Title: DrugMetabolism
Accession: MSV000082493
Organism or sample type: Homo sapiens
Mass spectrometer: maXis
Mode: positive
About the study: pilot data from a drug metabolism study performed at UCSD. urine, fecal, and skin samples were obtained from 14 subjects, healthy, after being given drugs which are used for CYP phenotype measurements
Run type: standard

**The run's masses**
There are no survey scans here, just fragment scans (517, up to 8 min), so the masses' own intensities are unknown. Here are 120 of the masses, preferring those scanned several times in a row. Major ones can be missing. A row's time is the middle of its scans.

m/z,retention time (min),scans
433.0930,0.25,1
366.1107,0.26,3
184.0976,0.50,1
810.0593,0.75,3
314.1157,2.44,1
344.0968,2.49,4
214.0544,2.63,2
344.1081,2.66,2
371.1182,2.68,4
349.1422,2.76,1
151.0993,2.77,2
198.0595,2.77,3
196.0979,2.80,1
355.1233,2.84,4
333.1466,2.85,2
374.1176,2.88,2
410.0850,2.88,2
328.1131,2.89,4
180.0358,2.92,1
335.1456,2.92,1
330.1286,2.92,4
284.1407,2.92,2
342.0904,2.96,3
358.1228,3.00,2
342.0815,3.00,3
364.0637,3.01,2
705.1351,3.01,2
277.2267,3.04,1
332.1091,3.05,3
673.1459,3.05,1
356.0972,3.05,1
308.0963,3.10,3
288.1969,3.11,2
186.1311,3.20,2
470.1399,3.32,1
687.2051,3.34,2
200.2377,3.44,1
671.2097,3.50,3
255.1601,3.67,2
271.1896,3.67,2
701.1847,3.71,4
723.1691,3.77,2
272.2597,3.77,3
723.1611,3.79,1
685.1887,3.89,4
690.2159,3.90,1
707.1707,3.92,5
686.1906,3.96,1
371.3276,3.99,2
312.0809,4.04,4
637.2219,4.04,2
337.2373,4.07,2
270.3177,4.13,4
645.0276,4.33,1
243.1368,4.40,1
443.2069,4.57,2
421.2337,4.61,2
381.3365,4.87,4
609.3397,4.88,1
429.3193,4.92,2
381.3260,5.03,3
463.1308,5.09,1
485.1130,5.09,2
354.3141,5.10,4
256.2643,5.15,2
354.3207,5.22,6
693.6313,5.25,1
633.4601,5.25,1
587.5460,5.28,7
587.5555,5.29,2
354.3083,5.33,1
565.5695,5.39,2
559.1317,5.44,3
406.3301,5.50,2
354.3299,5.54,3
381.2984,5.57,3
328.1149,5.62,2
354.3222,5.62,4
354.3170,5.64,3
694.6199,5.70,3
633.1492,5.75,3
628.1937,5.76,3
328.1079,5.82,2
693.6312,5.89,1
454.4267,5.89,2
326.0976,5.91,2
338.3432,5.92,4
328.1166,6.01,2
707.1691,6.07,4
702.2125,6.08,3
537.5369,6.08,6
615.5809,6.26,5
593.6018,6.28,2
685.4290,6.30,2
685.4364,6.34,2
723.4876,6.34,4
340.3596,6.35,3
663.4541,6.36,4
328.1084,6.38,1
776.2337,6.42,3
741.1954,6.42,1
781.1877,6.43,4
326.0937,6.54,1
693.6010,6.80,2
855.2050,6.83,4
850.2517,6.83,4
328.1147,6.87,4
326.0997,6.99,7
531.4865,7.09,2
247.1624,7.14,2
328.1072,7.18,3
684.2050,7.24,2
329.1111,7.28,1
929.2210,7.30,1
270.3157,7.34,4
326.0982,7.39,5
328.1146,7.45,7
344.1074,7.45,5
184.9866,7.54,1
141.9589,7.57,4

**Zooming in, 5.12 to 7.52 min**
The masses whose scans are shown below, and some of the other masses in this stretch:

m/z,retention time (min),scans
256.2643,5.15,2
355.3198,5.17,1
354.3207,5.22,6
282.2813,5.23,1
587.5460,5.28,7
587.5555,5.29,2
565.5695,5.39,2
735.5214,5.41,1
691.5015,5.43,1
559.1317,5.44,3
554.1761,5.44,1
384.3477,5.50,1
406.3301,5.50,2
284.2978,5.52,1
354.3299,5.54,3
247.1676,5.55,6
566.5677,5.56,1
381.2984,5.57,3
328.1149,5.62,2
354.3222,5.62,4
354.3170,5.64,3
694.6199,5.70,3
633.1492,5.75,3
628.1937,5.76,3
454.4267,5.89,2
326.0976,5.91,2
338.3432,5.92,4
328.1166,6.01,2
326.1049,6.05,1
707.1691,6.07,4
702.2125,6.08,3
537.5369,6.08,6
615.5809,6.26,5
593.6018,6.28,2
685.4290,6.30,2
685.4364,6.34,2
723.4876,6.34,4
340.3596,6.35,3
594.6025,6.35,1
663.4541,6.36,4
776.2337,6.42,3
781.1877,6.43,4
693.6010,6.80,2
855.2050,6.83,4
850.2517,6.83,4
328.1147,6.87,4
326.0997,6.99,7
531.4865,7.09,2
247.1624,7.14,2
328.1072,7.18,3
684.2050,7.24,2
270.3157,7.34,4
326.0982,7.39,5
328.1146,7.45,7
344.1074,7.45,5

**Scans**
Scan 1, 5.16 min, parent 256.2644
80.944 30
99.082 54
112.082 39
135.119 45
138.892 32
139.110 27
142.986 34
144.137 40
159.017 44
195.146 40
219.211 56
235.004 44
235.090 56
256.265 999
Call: Ion formula probably C16H34NO+. This scan alone may not settle the call.

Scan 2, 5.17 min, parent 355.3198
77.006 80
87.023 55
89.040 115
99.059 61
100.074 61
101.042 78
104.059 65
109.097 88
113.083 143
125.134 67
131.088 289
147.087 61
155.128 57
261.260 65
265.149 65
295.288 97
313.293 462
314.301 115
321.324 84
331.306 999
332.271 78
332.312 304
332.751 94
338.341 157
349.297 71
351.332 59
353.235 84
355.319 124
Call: Ion formula probably C22H43O3+. This ion alone may not settle the call. Some main peaks are unassigned, so the spectrum may be mixed.

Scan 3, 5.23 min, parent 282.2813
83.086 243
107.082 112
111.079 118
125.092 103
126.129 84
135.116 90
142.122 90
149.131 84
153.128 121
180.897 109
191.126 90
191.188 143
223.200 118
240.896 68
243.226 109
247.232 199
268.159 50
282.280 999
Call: The ion is C18H36NO+. This scan alone may not settle the call.

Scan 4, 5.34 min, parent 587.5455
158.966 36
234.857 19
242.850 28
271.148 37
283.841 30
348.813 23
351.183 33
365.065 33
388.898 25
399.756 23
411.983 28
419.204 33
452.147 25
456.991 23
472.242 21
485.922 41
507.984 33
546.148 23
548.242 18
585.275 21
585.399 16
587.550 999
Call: Ion formula probably C36H72N2NaO2+. This ion alone may not settle the call.

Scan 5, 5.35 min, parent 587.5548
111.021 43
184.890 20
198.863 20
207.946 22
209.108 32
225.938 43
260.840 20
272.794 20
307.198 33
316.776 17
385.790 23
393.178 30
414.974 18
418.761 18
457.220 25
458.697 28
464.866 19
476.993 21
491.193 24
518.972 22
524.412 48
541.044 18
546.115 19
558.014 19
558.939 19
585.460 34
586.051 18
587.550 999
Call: Ion formula probably C36H72N2NaO2+. This ion alone may not settle the call.

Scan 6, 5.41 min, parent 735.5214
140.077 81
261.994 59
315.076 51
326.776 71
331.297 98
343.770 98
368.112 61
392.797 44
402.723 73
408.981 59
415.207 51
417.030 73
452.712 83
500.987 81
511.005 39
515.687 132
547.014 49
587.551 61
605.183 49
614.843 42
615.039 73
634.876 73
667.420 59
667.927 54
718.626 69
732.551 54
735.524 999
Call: Ion formula probably C37H76NaO12+. This ion alone may not settle the call.

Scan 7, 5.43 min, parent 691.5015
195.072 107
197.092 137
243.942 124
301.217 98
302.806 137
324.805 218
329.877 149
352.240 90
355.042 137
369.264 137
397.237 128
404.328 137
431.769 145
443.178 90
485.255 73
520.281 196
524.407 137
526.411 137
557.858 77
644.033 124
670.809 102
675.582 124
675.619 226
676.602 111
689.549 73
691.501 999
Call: Ion formula probably C35H72NaO11+. This ion alone may not settle the call.

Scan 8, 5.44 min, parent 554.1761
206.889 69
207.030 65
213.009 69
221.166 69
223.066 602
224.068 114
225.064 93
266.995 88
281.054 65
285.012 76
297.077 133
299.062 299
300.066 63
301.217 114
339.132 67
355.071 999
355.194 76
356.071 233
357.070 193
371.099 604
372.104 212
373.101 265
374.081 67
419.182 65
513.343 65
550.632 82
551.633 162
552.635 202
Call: Likely siloxane background ion. (p = 0.95)

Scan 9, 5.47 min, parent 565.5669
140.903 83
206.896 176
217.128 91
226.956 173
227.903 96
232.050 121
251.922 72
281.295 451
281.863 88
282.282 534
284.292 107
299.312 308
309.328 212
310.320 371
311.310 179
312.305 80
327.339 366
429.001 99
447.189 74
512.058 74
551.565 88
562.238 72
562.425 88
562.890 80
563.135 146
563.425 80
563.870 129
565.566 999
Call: The ion is C36H73N2O2+. This scan alone may not settle the call.

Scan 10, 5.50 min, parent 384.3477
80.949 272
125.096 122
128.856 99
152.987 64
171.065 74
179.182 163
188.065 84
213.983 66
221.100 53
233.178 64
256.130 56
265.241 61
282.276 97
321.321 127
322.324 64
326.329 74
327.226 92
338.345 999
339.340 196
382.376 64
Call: Ion formula probably C23H46NO3+. This scan alone may not settle the call.

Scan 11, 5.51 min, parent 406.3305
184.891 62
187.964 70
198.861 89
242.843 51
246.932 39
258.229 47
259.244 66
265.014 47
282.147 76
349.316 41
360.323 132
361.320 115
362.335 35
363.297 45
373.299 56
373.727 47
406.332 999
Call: Ion formula probably C25H44NO3+.

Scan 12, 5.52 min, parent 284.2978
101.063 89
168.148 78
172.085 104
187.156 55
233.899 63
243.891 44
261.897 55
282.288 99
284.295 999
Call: Ion formula probably C18H38NO+. This scan alone may not settle the call.

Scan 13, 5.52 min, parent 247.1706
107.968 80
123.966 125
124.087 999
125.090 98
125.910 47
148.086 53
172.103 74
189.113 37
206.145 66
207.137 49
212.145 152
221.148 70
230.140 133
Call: Ion formula probably C16H23O2+. This scan alone may not settle the call. (p = 0.84).
Fragment ions: 207.137 C13H19O2+ loss of C3H4

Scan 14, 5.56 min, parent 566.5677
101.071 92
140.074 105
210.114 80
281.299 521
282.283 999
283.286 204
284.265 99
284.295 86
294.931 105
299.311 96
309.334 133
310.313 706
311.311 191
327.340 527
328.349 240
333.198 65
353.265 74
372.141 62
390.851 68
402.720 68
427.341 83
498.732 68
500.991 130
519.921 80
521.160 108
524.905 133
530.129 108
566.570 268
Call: Ion formula probably C36H73N2O2+. What was isolated is the M+1 isotope of that ion.

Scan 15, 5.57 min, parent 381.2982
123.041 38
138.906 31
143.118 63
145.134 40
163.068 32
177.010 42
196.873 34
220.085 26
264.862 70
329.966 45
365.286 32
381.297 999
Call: The ion is C21H42NaO4+. This ion alone may not settle the call.

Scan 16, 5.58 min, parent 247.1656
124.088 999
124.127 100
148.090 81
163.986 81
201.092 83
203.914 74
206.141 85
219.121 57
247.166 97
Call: Ion formula probably C12H19N6+. This scan alone may not settle the call. (p = 0.89).
Fragment ions: 124.088 C6H10N3+ | 206.141 C10H16N5+ loss of C2H3N | 247.166 C12H19N6+ (precursor)

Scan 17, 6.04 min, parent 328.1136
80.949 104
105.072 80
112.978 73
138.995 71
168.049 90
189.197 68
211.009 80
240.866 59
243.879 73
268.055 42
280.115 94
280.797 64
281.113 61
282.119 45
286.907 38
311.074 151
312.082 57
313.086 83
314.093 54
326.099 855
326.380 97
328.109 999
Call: Tentative formulas, best first: C13H18N3O7+, score 0.13.

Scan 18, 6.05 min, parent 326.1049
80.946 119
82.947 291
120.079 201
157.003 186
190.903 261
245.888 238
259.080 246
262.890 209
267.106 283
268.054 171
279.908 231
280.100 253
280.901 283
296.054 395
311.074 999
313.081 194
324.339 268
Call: Precursor loses CH2O2 to 280.100. Tentative formulas, best first: C18H16NO5+, score 0.14.

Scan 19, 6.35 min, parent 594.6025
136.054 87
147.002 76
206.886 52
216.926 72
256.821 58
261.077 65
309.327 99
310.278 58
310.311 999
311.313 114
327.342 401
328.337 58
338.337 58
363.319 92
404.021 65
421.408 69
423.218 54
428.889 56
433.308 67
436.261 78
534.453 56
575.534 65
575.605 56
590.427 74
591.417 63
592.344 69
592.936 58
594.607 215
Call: Ion formula probably C38H77N2O2+. What was isolated is the M+1 isotope of that ion. (p = 0.62)

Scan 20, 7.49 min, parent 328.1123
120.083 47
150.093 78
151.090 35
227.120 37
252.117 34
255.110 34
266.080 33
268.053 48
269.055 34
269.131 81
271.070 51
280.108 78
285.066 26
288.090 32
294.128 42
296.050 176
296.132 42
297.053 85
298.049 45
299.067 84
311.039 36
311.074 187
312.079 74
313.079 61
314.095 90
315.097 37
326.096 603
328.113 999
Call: Precursor loses CH4S to 280.108. Tentative formulas, best first: C17H18N3O2S+, score 0.24.

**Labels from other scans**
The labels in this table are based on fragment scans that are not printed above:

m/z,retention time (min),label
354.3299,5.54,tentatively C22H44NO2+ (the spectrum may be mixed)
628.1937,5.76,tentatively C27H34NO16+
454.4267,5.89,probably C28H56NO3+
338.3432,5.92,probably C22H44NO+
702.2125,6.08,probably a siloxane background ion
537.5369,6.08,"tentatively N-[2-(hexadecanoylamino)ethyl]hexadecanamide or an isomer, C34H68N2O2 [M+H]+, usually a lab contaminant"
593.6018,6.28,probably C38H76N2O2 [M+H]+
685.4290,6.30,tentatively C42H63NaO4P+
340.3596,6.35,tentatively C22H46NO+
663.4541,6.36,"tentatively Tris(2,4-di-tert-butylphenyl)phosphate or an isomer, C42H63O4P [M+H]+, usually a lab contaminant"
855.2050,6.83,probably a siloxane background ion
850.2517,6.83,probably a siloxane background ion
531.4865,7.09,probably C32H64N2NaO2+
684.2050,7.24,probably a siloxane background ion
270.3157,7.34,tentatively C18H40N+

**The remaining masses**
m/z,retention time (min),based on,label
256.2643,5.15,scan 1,tentatively C16H34NO+
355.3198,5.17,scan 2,tentatively C22H43O3+ (the spectrum may be mixed)
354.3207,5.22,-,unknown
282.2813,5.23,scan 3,probably C18H36NO+
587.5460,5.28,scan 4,tentatively C36H72N2NaO2+
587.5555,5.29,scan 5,tentatively C36H72N2NaO2+
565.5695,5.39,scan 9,probably C36H73N2O2+
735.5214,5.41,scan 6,tentatively C37H76NaO12+
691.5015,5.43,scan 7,tentatively C35H72NaO11+
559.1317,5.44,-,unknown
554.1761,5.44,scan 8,probably a siloxane background ion
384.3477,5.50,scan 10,tentatively C23H46NO3+
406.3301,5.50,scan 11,tentatively C25H44NO3+
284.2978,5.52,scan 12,tentatively C18H38NO+
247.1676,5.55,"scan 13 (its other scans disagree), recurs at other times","tentatively C16H23O2+ (perhaps background, or a peak's tail)"
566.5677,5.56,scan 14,perhaps an isotope peak of C36H73N2O2+
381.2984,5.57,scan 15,probably C21H42NaO4+
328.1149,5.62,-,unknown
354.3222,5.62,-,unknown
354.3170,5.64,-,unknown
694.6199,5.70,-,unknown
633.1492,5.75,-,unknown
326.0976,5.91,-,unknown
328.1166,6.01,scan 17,unknown
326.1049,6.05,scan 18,unknown
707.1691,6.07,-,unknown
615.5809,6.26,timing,probably [M+Na]+ of the molecule that gives 593.6018 (C38H76N2O2)
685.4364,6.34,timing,"probably [M+Na]+ of the molecule that gives 663.4541 (tentatively Tris(2,4-di-tert-butylphenyl)phosphate or an isomer), usually a lab contaminant"
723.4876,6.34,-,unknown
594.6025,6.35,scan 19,perhaps an isotope peak of C38H77N2O2+
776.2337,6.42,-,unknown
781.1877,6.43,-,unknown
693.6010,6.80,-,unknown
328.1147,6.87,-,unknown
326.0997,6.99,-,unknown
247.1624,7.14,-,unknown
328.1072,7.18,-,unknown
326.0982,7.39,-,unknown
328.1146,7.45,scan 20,unknown
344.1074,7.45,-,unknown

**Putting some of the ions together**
- At 6.28 min, 2 masses probably come from one molecule, C38H76N2O2: 593.6018 [M+H]+ and 615.5809 [M+Na]+.
- At 6.36 min, 2 masses probably come from one molecule, tentatively Tris(2,4-di-tert-butylphenyl)phosphate or an isomer (C42H63O4P), usually a lab contaminant: 663.4541 [M+H]+ and 685.4364 [M+Na]+.